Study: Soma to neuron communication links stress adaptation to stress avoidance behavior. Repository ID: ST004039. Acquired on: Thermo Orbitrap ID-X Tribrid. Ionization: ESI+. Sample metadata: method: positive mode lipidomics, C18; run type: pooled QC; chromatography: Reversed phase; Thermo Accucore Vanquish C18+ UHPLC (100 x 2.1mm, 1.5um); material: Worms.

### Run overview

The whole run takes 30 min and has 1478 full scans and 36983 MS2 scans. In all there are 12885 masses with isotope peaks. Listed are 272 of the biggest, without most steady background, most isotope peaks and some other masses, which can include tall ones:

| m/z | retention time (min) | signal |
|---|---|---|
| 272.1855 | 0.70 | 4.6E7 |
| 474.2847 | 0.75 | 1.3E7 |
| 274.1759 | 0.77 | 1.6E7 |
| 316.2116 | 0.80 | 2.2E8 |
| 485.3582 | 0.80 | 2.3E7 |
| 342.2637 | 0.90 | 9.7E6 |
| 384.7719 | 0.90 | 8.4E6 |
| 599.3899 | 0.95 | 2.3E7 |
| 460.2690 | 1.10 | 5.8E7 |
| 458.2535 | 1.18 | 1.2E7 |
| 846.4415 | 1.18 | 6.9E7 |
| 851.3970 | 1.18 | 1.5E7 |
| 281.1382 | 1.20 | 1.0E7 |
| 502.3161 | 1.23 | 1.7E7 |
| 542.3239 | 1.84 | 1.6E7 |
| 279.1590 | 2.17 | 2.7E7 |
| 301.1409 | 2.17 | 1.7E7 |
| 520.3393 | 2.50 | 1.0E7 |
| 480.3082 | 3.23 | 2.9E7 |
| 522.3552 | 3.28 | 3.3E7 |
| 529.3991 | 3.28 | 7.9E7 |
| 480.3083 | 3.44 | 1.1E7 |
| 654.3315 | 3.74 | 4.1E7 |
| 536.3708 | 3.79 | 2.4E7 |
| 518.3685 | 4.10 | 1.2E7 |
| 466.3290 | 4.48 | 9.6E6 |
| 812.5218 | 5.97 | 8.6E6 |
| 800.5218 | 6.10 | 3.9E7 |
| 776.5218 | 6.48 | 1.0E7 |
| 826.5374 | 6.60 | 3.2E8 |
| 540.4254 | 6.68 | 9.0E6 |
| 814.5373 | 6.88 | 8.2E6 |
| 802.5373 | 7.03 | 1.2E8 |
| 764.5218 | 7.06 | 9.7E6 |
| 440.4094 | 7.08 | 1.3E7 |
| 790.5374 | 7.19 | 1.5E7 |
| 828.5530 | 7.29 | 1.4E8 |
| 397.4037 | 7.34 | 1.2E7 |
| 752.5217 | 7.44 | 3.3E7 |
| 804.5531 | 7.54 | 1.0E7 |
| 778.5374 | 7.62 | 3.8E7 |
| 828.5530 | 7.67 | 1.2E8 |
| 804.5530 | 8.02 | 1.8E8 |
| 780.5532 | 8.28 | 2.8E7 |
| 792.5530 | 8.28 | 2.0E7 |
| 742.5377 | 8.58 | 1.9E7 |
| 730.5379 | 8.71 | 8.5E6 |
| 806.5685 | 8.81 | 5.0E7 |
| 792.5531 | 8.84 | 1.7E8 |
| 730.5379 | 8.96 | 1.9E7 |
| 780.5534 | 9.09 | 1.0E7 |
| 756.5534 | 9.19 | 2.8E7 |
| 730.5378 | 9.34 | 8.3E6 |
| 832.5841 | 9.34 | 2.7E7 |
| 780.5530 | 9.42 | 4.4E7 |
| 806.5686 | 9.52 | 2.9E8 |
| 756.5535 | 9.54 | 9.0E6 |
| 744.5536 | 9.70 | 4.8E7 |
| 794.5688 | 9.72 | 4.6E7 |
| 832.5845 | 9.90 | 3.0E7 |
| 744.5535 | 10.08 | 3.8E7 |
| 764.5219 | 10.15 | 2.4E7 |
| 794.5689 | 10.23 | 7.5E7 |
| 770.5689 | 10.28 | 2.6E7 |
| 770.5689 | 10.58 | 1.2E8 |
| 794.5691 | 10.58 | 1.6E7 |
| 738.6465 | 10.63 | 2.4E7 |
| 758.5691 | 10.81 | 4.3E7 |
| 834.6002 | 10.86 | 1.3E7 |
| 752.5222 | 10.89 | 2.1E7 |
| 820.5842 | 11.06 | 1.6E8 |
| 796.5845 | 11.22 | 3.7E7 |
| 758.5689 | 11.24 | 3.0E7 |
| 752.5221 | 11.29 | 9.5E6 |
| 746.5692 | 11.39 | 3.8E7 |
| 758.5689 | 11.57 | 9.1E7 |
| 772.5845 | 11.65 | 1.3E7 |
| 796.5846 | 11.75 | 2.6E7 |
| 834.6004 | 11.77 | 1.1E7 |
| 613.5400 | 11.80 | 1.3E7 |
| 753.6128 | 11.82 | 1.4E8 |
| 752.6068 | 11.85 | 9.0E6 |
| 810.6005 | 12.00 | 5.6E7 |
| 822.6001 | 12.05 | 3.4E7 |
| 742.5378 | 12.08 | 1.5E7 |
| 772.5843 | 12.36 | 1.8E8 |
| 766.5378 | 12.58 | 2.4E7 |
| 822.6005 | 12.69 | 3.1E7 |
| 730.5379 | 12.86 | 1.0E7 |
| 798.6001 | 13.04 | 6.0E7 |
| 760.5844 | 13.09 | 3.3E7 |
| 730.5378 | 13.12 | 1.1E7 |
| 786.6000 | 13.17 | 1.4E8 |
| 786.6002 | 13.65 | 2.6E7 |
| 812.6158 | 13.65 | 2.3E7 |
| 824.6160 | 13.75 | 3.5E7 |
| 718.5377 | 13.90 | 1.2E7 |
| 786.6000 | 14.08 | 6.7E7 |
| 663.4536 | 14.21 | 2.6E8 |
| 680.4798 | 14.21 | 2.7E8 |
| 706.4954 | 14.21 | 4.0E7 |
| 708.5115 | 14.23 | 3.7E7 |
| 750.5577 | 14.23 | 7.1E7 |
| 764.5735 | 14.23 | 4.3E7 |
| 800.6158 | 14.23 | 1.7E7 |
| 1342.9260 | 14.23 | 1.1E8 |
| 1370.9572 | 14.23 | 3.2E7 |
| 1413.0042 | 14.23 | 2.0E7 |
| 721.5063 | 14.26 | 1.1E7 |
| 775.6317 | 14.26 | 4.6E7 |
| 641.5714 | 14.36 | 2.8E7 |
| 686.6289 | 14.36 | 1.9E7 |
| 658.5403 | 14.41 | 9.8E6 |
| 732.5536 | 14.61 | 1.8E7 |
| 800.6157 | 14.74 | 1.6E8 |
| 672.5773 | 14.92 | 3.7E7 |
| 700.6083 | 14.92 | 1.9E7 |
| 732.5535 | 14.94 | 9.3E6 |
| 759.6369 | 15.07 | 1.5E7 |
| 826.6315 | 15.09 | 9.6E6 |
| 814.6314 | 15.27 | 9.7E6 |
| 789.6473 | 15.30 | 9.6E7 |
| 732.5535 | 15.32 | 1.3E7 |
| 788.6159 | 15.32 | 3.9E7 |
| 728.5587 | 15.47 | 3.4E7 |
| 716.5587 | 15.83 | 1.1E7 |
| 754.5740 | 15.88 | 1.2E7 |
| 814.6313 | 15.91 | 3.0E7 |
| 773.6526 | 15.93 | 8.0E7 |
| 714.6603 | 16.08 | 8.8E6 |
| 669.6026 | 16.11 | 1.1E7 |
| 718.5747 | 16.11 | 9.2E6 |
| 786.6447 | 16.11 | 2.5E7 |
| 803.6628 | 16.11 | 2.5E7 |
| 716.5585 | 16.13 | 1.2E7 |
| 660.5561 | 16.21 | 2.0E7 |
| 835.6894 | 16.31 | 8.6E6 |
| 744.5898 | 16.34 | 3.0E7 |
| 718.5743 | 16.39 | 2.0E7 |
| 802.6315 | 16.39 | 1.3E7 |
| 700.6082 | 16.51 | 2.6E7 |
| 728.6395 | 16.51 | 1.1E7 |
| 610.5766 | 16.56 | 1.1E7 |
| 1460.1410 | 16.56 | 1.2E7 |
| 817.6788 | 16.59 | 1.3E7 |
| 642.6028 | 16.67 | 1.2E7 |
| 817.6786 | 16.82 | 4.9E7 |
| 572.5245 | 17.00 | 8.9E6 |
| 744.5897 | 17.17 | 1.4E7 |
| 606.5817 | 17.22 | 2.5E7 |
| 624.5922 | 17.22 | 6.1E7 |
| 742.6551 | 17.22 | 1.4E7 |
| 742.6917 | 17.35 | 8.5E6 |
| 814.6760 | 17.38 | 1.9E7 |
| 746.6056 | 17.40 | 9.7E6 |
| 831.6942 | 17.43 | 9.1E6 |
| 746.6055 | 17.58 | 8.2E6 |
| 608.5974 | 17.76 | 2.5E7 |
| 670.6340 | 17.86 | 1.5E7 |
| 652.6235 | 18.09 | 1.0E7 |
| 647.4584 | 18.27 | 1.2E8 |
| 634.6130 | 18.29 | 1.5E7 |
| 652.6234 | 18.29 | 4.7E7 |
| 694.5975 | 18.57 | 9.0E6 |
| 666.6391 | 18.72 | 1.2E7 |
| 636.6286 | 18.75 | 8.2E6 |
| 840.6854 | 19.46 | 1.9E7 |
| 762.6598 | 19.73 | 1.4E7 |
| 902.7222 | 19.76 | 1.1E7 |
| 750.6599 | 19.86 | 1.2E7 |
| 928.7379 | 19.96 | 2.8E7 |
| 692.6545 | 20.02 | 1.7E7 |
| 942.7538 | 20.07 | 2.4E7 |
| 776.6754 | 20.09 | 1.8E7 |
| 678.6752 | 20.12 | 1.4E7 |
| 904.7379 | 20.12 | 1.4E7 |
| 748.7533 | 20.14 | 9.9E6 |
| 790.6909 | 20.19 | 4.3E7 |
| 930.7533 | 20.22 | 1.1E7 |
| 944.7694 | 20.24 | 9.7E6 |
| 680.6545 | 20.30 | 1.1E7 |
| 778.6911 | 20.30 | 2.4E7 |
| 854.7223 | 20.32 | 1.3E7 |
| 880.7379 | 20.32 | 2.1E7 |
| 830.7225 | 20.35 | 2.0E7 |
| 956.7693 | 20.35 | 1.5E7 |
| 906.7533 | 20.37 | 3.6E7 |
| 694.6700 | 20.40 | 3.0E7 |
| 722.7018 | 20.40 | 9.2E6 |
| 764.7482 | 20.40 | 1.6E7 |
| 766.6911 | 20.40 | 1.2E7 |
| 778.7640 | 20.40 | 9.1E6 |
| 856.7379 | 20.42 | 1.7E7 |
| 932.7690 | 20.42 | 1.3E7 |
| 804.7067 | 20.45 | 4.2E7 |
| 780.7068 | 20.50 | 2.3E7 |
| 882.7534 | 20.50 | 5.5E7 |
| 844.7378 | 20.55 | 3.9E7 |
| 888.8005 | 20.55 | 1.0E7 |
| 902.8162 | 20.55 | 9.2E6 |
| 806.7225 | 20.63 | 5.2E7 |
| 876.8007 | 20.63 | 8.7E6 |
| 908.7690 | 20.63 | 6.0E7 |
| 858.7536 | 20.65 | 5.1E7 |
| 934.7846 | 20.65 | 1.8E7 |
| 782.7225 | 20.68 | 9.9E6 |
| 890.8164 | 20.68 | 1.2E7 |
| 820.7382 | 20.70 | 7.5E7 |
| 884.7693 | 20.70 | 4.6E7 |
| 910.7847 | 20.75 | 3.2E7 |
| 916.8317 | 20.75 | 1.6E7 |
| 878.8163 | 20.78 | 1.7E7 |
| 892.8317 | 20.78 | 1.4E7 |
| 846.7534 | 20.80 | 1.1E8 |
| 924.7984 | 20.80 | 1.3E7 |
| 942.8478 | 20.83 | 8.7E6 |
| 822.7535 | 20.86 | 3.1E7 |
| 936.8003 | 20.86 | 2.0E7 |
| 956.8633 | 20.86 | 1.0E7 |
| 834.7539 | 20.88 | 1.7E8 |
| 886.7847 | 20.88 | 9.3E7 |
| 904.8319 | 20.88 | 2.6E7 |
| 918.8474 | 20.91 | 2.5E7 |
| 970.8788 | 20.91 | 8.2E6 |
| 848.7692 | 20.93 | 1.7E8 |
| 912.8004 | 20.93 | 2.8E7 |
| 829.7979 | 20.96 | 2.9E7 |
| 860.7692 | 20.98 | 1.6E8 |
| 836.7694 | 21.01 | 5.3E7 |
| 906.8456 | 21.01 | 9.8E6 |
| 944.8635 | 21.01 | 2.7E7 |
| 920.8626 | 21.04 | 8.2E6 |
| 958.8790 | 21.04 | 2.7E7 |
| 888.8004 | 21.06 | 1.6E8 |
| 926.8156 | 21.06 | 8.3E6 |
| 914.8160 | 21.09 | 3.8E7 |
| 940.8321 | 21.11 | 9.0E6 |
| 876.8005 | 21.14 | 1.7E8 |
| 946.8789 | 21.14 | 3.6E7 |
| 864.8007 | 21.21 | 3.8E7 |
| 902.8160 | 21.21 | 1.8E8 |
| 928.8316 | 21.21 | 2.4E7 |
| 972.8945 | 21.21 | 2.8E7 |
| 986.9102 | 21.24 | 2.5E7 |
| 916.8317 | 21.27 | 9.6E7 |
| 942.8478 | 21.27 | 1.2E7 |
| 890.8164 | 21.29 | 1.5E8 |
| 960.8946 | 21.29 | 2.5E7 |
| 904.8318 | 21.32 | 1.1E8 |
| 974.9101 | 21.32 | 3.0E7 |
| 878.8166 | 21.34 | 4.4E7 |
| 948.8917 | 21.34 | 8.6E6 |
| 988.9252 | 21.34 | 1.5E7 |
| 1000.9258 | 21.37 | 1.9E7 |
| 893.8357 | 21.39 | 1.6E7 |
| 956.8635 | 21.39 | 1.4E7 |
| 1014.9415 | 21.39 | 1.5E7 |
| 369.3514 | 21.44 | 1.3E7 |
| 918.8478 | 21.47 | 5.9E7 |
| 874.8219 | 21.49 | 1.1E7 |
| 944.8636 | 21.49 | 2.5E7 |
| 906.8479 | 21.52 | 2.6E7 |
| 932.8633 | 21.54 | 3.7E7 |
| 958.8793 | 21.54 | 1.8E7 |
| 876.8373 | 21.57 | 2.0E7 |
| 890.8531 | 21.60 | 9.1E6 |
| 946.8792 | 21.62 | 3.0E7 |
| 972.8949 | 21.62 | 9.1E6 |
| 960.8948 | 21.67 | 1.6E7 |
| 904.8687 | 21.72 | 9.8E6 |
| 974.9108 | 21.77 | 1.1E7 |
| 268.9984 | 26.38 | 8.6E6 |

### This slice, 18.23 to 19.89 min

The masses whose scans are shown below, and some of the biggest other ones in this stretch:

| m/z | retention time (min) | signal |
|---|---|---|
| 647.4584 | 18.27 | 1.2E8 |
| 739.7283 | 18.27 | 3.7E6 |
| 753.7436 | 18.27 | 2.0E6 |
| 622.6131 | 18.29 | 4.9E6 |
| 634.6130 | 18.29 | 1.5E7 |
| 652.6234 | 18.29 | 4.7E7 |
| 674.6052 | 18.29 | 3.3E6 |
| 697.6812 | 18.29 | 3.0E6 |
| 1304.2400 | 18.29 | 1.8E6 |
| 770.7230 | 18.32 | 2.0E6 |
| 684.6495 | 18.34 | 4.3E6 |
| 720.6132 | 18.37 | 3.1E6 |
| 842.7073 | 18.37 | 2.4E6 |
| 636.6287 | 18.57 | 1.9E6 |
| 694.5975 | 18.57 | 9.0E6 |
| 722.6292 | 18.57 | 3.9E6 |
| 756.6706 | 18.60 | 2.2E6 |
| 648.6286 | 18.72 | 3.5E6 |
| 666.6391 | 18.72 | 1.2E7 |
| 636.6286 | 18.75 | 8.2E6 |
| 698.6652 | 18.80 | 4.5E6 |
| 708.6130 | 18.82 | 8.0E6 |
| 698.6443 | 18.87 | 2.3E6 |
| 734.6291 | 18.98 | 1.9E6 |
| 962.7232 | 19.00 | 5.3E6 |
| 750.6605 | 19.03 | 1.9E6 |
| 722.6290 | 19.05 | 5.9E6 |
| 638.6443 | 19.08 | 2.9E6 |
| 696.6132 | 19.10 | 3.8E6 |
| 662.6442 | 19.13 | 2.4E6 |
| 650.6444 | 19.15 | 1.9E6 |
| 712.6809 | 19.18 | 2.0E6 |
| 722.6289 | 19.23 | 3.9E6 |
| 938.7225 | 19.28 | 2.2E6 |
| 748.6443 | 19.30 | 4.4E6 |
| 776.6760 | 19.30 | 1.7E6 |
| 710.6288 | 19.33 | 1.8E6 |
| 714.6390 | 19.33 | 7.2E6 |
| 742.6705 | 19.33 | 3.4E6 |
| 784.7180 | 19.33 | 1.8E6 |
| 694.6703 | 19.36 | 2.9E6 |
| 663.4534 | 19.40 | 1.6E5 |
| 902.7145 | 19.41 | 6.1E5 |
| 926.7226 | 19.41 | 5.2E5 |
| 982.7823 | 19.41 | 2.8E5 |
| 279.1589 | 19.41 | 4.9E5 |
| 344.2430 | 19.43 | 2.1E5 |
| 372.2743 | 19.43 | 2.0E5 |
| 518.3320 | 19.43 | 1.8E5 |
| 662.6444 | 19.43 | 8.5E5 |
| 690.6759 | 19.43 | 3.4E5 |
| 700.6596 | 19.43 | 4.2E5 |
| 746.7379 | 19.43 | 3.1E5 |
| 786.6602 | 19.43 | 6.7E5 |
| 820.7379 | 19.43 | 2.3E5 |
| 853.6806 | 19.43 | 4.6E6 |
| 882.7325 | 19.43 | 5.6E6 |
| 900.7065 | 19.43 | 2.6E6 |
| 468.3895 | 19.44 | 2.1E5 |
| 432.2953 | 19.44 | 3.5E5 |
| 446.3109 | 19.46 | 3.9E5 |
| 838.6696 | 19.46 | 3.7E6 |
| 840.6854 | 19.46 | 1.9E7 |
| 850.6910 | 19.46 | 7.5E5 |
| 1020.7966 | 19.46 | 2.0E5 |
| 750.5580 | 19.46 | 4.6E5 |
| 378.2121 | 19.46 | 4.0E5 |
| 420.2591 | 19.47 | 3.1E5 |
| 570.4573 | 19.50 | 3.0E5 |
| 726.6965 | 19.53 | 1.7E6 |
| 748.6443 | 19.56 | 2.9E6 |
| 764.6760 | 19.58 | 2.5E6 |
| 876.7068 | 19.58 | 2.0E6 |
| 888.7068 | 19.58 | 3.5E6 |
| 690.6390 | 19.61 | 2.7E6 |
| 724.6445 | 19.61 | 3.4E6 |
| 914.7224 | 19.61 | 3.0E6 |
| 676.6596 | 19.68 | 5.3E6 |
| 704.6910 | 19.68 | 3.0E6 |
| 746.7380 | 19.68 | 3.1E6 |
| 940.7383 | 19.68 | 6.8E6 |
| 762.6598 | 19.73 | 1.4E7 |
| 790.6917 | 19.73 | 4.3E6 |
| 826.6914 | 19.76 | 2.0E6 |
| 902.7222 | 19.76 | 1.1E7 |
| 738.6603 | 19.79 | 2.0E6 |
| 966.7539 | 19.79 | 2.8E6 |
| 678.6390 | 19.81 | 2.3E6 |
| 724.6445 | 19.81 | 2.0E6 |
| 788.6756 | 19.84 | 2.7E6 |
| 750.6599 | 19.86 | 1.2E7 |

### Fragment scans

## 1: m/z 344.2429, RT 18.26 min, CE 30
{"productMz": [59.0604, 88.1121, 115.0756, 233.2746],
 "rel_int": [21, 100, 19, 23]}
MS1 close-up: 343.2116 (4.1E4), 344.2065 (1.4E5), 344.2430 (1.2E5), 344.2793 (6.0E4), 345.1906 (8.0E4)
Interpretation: Ion formula C18H34NO5+; adduct and structure open. This scan alone may not settle the call. The spectrum may be mixed.
Peak formulas, by exact mass: 88.1121 = C5H14N+; 115.0756 = C6H11O2+

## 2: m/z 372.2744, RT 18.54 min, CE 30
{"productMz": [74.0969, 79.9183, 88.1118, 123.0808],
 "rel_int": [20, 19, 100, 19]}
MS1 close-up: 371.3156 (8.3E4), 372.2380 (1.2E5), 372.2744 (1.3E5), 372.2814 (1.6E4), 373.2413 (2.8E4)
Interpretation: Ion formula C20H38NO5+; adduct and structure open.
Peak formulas, by exact mass: 74.0969 = C4H12N+; 88.1118 = C5H14N+; 123.0808 = C8H11O+

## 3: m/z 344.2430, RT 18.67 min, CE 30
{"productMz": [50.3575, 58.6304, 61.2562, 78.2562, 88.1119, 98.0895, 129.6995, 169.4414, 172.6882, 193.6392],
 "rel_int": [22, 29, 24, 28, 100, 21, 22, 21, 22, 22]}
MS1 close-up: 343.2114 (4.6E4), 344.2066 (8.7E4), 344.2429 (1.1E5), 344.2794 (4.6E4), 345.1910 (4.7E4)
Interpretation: Best ion formula, uncertain: C18H34NO5+. This scan alone may not settle the call. Much of the strong signal is not assigned to this ion. The spectrum may be mixed.

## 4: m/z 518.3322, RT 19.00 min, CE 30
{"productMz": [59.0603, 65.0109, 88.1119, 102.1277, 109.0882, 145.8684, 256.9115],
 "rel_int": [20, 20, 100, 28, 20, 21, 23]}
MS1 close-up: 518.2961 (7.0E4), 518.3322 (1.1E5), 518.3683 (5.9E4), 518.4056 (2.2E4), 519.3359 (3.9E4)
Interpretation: Fragments with one fitting formula: 102.1277 C6H16N+, 88.1119 C5H14N+, 59.0603 C2H7N2+. No confident formula. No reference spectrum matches. The spectrum may be mixed.

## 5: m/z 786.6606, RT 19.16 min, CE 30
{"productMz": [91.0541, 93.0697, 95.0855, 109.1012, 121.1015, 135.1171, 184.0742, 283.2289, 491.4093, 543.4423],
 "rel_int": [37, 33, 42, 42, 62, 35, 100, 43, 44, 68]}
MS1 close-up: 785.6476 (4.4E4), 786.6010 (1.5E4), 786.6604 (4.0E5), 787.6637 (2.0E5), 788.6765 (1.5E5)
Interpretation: Formula only (level 4): ion C49H88NO6+; adduct uncertain.
Peak formulas, by exact mass: 91.0541 = C7H7+; 93.0697 = C7H9+; 95.0855 = C7H11+; 109.1012 = C8H13+; 121.1015 = C9H13+; 135.1171 = C10H15+; 283.2289 = C20H29N+•; 491.4093 = C31H55O4+

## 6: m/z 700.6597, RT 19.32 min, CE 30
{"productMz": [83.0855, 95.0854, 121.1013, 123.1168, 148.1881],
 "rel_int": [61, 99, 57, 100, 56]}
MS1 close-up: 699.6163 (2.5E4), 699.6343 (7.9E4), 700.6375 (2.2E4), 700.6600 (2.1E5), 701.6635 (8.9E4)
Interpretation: Formula only (level 4): ion C46H86NO3+; adduct uncertain.
Peak formulas, by exact mass: 83.0855 = C6H11+; 95.0854 = C7H11+; 121.1013 = C9H13+; 123.1168 = C9H15+

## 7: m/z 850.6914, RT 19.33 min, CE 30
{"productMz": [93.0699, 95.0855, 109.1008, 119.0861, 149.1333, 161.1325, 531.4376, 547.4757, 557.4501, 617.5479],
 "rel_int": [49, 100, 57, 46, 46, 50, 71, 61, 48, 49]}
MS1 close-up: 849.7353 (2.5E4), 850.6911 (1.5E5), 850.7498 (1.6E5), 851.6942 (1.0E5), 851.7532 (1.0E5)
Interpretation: Ion C54H92NO6+, likely [M+NH4]+ of C54H88O6; structure open. Class: Glycerolipids.
Peak formulas, by exact mass: 93.0699 = C7H9+; 95.0855 = C7H11+; 109.1008 = C8H13+; 119.0861 = C9H11+; 161.1325 = C12H17+; 617.5479 = C40H73O4+

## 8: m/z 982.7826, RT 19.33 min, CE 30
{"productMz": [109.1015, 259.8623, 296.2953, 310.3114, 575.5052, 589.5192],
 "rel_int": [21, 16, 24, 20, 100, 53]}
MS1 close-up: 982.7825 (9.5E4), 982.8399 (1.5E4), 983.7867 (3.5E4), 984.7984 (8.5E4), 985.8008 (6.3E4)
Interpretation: Ion formula C57H109NO9P+; adduct and structure open.

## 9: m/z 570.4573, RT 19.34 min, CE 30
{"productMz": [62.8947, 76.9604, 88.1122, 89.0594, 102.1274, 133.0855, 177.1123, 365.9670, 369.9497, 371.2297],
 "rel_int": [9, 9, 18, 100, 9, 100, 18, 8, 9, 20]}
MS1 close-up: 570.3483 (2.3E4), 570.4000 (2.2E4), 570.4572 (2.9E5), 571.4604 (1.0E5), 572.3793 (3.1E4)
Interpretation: Ion C29H64NO9+, likely [M+NH4]+ of C29H60O9; structure open. Class: Organooxygen compounds.
Chance of each structure for C29H60O9 [M+NH4]+: 26% CCCCCCCCCCCC(C)OCCOCCOCCOCCOCCOCCOCCOCCO; 14% CCCCCCCCCCCCCOCCOCCOCCOCCOCCOCCOCCOCCO; 4% CCCCCCCCCCC(CC)OCCOCCOCCOCCOCCOCCOCCOCCO (in silico); 3% CCCCCCC(CCCCCC)OCCOCCOCCOCCOCCOCCOCCOCCO (in silico); 53% not listed
Peak formulas, by exact mass: 89.0594 = C4H9O2+; 133.0855 = C6H13O3+; 177.1123 = C8H17O4+

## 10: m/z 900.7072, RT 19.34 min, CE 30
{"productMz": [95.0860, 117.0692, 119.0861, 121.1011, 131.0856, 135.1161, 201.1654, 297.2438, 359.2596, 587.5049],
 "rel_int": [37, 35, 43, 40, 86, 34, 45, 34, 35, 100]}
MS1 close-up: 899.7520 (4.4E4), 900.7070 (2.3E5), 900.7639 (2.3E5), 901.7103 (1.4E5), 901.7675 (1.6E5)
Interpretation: Ion formula C58H94NO6+; adduct and structure open. Class: Glycerolipids.
Peak formulas, by exact mass: 95.0860 = C7H11+; 117.0692 = C9H9+; 119.0861 = C9H11+; 121.1011 = C9H13+; 131.0856 = C10H11+; 135.1161 = C10H15+; 297.2438 = C21H31N+•; 359.2596 = C26H33N+•; 587.5049 = C41H65NO+•

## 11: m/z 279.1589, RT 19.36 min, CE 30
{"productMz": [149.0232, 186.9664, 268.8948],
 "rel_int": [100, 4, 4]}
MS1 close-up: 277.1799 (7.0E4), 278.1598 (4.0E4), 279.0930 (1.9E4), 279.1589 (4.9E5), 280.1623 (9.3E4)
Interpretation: Ion C16H23O4+, likely [M+H]+ of C16H22O4; structure open. Class: Benzene and substituted derivatives.
Chance of each structure for C16H22O4 [M+H]+: 26% Dibutyl phthalate, CCCCOC(=O)c1ccccc1C(=O)OCCCC; 6% Diisobutyl phthalate, CC(C)COC(=O)c1ccccc1C(=O)OCC(C)C; 4% Octyl hydrogen phthalate, CCCCCCCCOC(=O)c1ccccc1C(=O)O; 64% not listed
Peak formulas, by exact mass: 149.0232 = C8H5O3+ loss of C8H18O

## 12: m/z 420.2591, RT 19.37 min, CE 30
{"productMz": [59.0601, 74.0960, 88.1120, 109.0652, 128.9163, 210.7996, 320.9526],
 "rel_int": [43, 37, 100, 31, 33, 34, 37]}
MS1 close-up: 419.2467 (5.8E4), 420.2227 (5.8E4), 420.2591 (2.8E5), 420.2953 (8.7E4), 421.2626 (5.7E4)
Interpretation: Best ion formula, uncertain: C20H38NO8+. This scan alone may not settle the call.
Peak formulas, by exact mass: 74.0960 = C4H12N+; 88.1120 = C5H14N+; 109.0652 = C7H9O+

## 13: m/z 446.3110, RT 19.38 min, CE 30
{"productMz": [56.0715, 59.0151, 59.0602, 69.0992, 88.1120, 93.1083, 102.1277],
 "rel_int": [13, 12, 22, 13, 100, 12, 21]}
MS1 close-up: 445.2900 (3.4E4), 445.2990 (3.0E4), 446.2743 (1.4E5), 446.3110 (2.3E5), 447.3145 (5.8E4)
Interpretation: Best ion formula, uncertain: C23H44NO7+. This scan alone may not settle the call.
Peak formulas, by exact mass: 88.1120 = C5H14N+; 102.1277 = C6H16N+

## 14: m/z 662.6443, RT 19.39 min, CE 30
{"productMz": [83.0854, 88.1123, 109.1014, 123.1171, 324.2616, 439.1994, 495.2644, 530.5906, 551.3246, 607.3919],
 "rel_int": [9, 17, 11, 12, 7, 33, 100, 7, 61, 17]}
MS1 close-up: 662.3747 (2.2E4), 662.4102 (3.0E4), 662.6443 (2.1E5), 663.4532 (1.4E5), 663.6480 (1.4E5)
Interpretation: Ion formula C43H84NO3+; adduct and structure open. This scan alone may not settle the call. Much of the strong signal is not assigned to this ion.

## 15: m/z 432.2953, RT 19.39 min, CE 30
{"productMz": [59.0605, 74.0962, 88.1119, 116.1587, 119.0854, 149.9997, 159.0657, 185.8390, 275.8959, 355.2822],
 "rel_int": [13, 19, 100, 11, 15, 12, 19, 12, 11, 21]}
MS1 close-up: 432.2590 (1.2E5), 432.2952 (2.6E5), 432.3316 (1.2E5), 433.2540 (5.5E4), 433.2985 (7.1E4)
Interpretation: Best ion formula, uncertain: C22H42NO7+. This scan alone may not settle the call. The spectrum may be mixed.
Peak formulas, by exact mass: 74.0962 = C4H12N+; 88.1119 = C5H14N+; 119.0854 = C9H11+; 159.0657 = C7H11O4+

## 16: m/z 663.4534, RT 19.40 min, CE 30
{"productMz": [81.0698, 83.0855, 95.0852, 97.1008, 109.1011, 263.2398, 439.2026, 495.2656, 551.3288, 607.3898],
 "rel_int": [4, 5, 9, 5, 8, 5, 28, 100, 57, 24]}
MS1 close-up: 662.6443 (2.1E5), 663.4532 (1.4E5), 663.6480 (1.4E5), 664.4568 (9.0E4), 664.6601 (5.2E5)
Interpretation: [M+H]+ of C42H63O4P, probably Tris(2,4-di-tert-butylphenyl)phosphate, CC(C)(C)c1ccc(OP(=O)(Oc2ccc(C(C)(C)C)cc2C(C)(C)C)Oc2ccc(C(C)(C)C)cc2C(C)(C)C)c(C(C)(C)C)c1. Class: Organic phosphoric acids and derivatives. The spectrum may be mixed.
Chance of each structure for C42H63O4P [M+H]+: 79% Tris(2,4-di-tert-butylphenyl)phosphate, CC(C)(C)c1ccc(OP(=O)(Oc2ccc(C(C)(C)C)cc2C(C)(C)C)Oc2ccc(C(C)(C)C)cc2C(C)(C)C)c(C(C)(C)C)c1; 4% tris(3,5-ditert-butylphenyl) phosphate, CC(C)(C)c1cc(OP(=O)(Oc2cc(C(C)(C)C)cc(C(C)(C)C)c2)Oc2cc(C(C)(C)C)cc(C(C)(C)C)c2)cc(C(C)(C)C)c1; 17% not listed
Peak formulas, by exact mass: 81.0698 = C6H9+; 83.0855 = C6H11+; 95.0852 = C7H11+; 97.1008 = C7H13+; 109.1011 = C8H13+; 439.2026 = C26H32O4P+; 495.2656 = C30H40O4P+ loss of C12H24; 551.3288 = C34H48O4P+ loss of C8H16; 607.3898 = C38H56O4P+ loss of C4H8

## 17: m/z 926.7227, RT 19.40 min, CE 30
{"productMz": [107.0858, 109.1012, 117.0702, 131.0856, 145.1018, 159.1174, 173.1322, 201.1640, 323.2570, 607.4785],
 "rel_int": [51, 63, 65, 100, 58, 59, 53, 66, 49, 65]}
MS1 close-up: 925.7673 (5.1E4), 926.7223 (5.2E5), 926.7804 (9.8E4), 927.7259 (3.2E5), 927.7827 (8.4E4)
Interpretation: Ion formula C60H96NO6+; adduct and structure open. Class: Glycerolipids.
Peak formulas, by exact mass: 107.0858 = C8H11+; 109.1012 = C8H13+; 117.0702 = C9H9+; 131.0856 = C10H11+; 145.1018 = C11H13+; 159.1174 = C12H15+; 173.1322 = C13H17+; 201.1640 = C15H21+; 323.2570 = C20H35O3+; 607.4785 = C36H65NO6+•

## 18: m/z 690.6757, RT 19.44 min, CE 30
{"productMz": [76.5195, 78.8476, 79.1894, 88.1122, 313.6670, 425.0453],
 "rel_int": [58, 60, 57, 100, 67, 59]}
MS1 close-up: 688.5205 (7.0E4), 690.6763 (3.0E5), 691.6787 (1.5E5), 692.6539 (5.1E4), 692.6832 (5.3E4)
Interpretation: Best ion formula, uncertain: C45H88NO3+. Much of the strong signal is not assigned to this ion.

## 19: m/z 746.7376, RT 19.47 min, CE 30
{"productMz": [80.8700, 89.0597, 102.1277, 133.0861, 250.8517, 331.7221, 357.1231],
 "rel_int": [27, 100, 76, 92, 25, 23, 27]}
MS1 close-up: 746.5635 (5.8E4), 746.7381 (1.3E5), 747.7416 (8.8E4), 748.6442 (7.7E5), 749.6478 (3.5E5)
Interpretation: Best ion formula, uncertain: C49H96NO3+.
Peak formulas, by exact mass: 102.1277 = C6H16N+

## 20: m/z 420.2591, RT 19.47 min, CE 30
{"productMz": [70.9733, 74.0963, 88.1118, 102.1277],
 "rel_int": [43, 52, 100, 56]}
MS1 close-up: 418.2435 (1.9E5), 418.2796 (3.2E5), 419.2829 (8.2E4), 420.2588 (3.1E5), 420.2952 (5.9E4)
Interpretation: Best ion formula, uncertain: C20H38NO8+. This scan alone may not settle the call.
Peak formulas, by exact mass: 74.0963 = C4H12N+; 88.1118 = C5H14N+; 102.1277 = C6H16N+

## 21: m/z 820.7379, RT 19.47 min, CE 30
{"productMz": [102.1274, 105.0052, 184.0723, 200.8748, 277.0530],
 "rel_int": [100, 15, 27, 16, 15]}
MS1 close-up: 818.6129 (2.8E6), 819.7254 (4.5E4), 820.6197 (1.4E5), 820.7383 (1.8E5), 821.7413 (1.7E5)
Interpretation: Best ion formula, uncertain: C51H98NO6+. This scan alone may not settle the call.

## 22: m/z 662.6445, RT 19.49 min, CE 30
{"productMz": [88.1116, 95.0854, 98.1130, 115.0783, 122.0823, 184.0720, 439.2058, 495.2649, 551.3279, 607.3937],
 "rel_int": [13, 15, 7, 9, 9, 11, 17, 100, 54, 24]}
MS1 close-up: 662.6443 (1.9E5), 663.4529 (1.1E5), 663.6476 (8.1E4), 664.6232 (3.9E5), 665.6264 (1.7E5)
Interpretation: Ion formula C43H84NO3+; adduct and structure open. This scan alone may not settle the call. Much of the strong signal is not assigned to this ion.

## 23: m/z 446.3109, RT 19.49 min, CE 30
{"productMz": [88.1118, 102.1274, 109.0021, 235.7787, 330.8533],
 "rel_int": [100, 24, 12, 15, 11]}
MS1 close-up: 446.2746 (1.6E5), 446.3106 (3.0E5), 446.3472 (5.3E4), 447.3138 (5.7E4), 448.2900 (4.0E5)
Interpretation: Best ion formula, uncertain: C23H44NO7+. This scan alone may not settle the call.
Peak formulas, by exact mass: 88.1118 = C5H14N+; 102.1274 = C6H16N+

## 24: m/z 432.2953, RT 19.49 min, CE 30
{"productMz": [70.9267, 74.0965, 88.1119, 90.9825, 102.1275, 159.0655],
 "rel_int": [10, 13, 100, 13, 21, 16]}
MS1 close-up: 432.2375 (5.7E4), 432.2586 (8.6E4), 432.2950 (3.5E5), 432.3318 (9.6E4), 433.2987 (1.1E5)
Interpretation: Best ion formula, uncertain: C22H42NO7+.
Chance of each structure for C22H38O7 [M+NH4]+: 14% Ascorbyl palmitate, CCCCCCCCCCCCCCCC(=O)OCC(O)C1OC(=O)C(O)=C1O; 86% not listed
Peak formulas, by exact mass: 74.0965 = C4H12N+; 88.1119 = C5H14N+; 102.1275 = C6H16N+; 159.0655 = C7H11O4+

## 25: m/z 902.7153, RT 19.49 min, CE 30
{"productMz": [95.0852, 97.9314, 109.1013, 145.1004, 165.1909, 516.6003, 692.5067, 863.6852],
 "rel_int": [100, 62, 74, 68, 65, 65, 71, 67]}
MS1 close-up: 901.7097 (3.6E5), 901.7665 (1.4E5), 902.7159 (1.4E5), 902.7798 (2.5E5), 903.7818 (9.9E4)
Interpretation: Best ion formula, uncertain: C58H94NO6+. The selected precursor is its M+2 isotope peak. The spectrum may be mixed.

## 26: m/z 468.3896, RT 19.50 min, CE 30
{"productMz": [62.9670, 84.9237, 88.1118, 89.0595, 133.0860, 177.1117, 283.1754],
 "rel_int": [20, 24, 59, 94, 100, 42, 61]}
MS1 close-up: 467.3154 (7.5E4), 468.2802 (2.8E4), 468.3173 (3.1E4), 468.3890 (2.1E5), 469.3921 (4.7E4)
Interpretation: Best ion formula, uncertain: C24H54NO7+. Class: Organooxygen compounds.
Peak formulas, by exact mass: 283.1754 = C12H27O7+ loss of C12H27N

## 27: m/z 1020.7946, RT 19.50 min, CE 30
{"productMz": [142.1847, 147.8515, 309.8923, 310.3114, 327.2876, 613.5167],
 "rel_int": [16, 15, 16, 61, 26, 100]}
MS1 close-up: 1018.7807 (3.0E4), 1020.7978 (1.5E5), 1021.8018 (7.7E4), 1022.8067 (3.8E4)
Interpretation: Best ion formula, uncertain: C60H111NO9P+. This scan alone may not settle the call.

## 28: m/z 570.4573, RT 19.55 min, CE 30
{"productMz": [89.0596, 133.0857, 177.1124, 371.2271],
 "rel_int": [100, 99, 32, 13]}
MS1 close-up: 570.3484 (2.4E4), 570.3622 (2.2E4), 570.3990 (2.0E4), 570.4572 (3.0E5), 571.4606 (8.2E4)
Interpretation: Ion C29H64NO9+, likely [M+NH4]+ of C29H60O9; structure open. Class: Organooxygen compounds.
Chance of each structure for C29H60O9 [M+NH4]+: 26% CCCCCCCCCCCC(C)OCCOCCOCCOCCOCCOCCOCCOCCO; 14% CCCCCCCCCCCCCOCCOCCOCCOCCOCCOCCOCCOCCO; 4% CCCCCCCCCCC(CC)OCCOCCOCCOCCOCCOCCOCCOCCO (in silico); 3% CCCCCCC(CCCCCC)OCCOCCOCCOCCOCCOCCOCCOCCO (in silico); 53% not listed
Peak formulas, by exact mass: 89.0596 = C4H9O2+; 133.0857 = C6H13O3+; 177.1124 = C8H17O4+; 371.2271 = C16H35O9+ loss of C13H29N

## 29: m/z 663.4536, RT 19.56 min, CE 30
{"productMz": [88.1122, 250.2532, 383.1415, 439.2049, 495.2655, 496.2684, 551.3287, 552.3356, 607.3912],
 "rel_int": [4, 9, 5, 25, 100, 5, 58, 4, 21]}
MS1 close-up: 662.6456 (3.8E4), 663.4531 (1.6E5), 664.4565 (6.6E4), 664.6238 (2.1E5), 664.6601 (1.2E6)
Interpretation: [M+H]+ of Tris(2,4-di-tert-butylphenyl)phosphate (C42H63O4P); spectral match. C(C)(C)(C)c1ccc(OP(=O)(Oc2ccc(C(C)(C)C)cc2C(C)(C)C)Oc2ccc(C(C)(C)C)cc2C(C)(C)C)c(C(C)(C)C)c1. Belongs to Organic acids and derivatives / Organic phosphoric acids and derivatives.
Peak formulas, by exact mass: 495.2655 = C30H40O4P+ loss of C12H24; 551.3287 = C34H48O4P+ loss of C8H16; 607.3912 = C38H56O4P+ loss of C4H8

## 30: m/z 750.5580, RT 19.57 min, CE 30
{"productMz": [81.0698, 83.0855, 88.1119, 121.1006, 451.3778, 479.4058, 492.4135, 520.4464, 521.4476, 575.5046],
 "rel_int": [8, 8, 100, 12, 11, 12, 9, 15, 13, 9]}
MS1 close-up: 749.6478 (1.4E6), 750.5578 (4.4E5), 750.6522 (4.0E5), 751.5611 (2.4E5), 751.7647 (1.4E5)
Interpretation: Fragments with one fitting formula: 121.1006 C9H13+, 88.1119 C5H14N+, 83.0855 C6H11+, 81.0698 C6H9+. No confident formula. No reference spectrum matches.

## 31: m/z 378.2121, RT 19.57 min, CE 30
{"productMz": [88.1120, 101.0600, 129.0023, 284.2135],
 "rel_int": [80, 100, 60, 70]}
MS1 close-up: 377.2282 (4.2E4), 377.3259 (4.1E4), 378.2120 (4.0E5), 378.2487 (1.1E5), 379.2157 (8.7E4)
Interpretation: Best ion formula, uncertain: C17H32NO8+. This scan alone may not settle the call.
Peak formulas, by exact mass: 88.1120 = C5H14N+; 101.0600 = C5H9O2+

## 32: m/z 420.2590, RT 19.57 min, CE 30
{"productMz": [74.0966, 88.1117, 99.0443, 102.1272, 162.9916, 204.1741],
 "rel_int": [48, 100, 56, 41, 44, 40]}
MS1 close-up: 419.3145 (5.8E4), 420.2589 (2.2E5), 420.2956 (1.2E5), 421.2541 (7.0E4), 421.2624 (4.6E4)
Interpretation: Best ion formula, uncertain: C20H38NO8+.
Peak formulas, by exact mass: 74.0966 = C4H12N+; 88.1117 = C5H14N+; 99.0443 = C5H7O2+; 102.1272 = C6H16N+; 204.1741 = C14H22N+

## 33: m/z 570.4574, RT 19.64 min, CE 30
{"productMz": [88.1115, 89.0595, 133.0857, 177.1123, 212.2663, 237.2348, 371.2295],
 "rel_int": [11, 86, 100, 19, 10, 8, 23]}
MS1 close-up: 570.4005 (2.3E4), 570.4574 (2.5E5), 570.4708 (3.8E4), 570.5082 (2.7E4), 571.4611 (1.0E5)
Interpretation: Ion C29H64NO9+, likely [M+NH4]+ of C29H60O9; structure open. Class: Organooxygen compounds.
Chance of each structure for C29H60O9 [M+NH4]+: 26% CCCCCCCCCCCC(C)OCCOCCOCCOCCOCCOCCOCCOCCO; 14% CCCCCCCCCCCCCOCCOCCOCCOCCOCCOCCOCCOCCO; 4% CCCCCCCCCCC(CC)OCCOCCOCCOCCOCCOCCOCCOCCO (in silico); 3% CCCCCCC(CCCCCC)OCCOCCOCCOCCOCCOCCOCCOCCO (in silico); 53% not listed
Peak formulas, by exact mass: 89.0595 = C4H9O2+; 133.0857 = C6H13O3+; 177.1123 = C8H17O4+

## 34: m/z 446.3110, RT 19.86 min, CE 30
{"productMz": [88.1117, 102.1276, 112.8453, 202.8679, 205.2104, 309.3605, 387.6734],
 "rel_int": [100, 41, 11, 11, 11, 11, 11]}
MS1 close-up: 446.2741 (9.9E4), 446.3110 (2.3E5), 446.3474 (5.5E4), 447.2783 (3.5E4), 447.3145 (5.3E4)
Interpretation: Ranked ion formulas (unconfirmed): C23H44NO7+ 0.55. If C23H44NO7+: peaks explained: 102.1276 C6H16N+, 88.1117 C5H14N+. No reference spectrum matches.

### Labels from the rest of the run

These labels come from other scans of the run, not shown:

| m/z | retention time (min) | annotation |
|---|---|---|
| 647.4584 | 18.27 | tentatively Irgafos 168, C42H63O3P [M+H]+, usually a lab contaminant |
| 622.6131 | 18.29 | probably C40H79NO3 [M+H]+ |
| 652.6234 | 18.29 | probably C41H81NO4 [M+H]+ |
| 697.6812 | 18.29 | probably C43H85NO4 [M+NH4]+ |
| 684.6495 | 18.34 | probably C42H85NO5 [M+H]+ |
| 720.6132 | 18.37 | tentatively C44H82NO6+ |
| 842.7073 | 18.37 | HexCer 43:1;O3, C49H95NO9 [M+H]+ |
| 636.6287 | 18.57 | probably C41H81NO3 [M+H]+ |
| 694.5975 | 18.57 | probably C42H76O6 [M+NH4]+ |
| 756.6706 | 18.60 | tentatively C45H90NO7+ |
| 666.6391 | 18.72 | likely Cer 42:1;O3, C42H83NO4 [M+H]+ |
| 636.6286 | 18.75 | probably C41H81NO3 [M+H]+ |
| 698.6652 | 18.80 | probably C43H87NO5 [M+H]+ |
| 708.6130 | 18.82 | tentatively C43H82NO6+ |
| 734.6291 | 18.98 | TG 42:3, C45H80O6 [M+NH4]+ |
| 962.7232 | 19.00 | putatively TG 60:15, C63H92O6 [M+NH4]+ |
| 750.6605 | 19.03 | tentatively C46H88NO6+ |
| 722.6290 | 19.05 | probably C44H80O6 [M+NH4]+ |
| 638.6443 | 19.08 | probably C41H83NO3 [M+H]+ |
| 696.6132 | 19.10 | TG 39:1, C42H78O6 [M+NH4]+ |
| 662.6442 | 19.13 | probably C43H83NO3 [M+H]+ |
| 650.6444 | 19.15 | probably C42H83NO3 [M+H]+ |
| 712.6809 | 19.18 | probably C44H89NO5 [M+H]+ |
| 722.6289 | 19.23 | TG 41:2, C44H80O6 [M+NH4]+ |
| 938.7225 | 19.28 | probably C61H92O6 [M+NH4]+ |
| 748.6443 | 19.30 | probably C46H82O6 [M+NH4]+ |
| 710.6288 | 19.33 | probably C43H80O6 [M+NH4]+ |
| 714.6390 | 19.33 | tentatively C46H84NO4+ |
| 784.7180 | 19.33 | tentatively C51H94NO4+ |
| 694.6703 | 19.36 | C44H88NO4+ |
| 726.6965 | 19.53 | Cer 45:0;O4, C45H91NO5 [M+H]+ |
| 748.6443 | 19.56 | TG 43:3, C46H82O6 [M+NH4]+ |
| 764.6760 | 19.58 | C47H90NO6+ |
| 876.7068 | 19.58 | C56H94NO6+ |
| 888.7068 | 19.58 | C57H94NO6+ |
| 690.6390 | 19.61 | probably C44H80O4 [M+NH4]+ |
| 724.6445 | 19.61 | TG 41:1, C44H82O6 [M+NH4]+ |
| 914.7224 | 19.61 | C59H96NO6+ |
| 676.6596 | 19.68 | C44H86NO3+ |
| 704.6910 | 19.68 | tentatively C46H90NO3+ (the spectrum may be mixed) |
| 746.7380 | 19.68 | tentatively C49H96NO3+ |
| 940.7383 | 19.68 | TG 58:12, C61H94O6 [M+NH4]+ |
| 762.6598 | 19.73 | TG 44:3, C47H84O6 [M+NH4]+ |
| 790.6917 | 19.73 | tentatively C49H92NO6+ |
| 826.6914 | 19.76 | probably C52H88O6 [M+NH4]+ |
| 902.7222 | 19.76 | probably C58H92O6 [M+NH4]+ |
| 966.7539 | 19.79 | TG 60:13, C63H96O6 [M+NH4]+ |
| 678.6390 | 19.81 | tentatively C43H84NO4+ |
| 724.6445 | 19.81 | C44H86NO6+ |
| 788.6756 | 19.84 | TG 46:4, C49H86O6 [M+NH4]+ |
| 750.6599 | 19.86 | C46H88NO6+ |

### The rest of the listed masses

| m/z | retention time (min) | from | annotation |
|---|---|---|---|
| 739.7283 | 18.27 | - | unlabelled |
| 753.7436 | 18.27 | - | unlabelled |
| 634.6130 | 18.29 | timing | probably [M+H-H2O]+ of the molecule that gives 652.6234 (C41H81NO4) |
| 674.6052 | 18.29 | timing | probably [M+Na]+ of the molecule that gives 652.6234 (C41H81NO4) |
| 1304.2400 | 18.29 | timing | probably [2M+H]+ of the molecule that gives 652.6234 (C41H81NO4) |
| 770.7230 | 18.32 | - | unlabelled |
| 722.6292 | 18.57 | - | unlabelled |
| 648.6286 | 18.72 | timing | probably [M+H-H2O]+ of the molecule that gives 666.6391 (likely Cer 42:1;O3) |
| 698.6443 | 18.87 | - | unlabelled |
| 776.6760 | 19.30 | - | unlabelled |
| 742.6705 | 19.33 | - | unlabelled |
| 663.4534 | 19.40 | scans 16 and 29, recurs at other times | likely Tris(2,4-di-tert-butylphenyl)phosphate, C42H63O4P [M+H]+ (the spectrum may be mixed), usually a lab contaminant (perhaps background, or a peak's tail) |
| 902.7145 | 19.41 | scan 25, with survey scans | probably an isotope peak of 900.7065 |
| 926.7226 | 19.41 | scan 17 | C60H96NO6+ |
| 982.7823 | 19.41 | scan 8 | probably C57H109NO9P+ |
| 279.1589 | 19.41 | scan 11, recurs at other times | probably C16H22O4 [M+H]+ (perhaps background, or a peak's tail) |
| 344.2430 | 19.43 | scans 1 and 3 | probably C18H34NO5+ (the spectrum may be mixed) |
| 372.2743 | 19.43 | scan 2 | C20H38NO5+ |
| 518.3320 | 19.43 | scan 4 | unlabelled |
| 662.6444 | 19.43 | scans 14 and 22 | probably C43H84NO3+ (the spectrum may be mixed) |
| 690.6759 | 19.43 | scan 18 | tentatively C45H88NO3+ (the spectrum may be mixed) |
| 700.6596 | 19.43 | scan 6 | C46H86NO3+ |
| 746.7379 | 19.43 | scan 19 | tentatively C49H96NO3+ |
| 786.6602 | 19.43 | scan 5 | C49H88NO6+ |
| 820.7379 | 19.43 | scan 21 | tentatively C51H98NO6+ |
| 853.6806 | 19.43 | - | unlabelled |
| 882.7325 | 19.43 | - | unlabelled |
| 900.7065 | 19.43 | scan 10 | C58H94NO6+ |
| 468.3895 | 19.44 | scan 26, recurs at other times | tentatively C24H54NO7+ (perhaps background, or a peak's tail) |
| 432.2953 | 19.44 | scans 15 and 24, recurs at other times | tentatively C22H42NO7+ (the spectrum may be mixed) (perhaps background, or a peak's tail) |
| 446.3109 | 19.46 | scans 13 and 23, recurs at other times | tentatively C23H44NO7+ (perhaps background, or a peak's tail) |
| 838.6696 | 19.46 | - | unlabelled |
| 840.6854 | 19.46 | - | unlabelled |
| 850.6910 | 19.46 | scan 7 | probably C54H88O6 [M+NH4]+ |
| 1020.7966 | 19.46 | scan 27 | tentatively C60H111NO9P+ |
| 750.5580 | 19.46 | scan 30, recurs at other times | unlabelled (perhaps background, or a peak's tail) |
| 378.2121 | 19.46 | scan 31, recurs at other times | tentatively C17H32NO8+ (perhaps background, or a peak's tail) |
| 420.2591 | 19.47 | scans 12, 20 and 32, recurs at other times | tentatively C20H38NO8+ (perhaps background, or a peak's tail) |
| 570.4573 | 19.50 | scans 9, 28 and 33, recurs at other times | probably C29H60O9 [M+NH4]+ (perhaps background, or a peak's tail) |
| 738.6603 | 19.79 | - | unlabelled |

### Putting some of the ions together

- At 18.29 min, 4 masses probably come from one molecule, C41H81NO4: 652.6234 [M+H]+, 674.6052 [M+Na]+, 634.6130 [M+H-H2O]+ and 1304.2400 [2M+H]+.
- At 18.72 min, 2 masses probably come from one molecule, likely Cer 42:1;O3 (C42H83NO4): 666.6391 [M+H]+ and 648.6286 [M+H-H2O]+.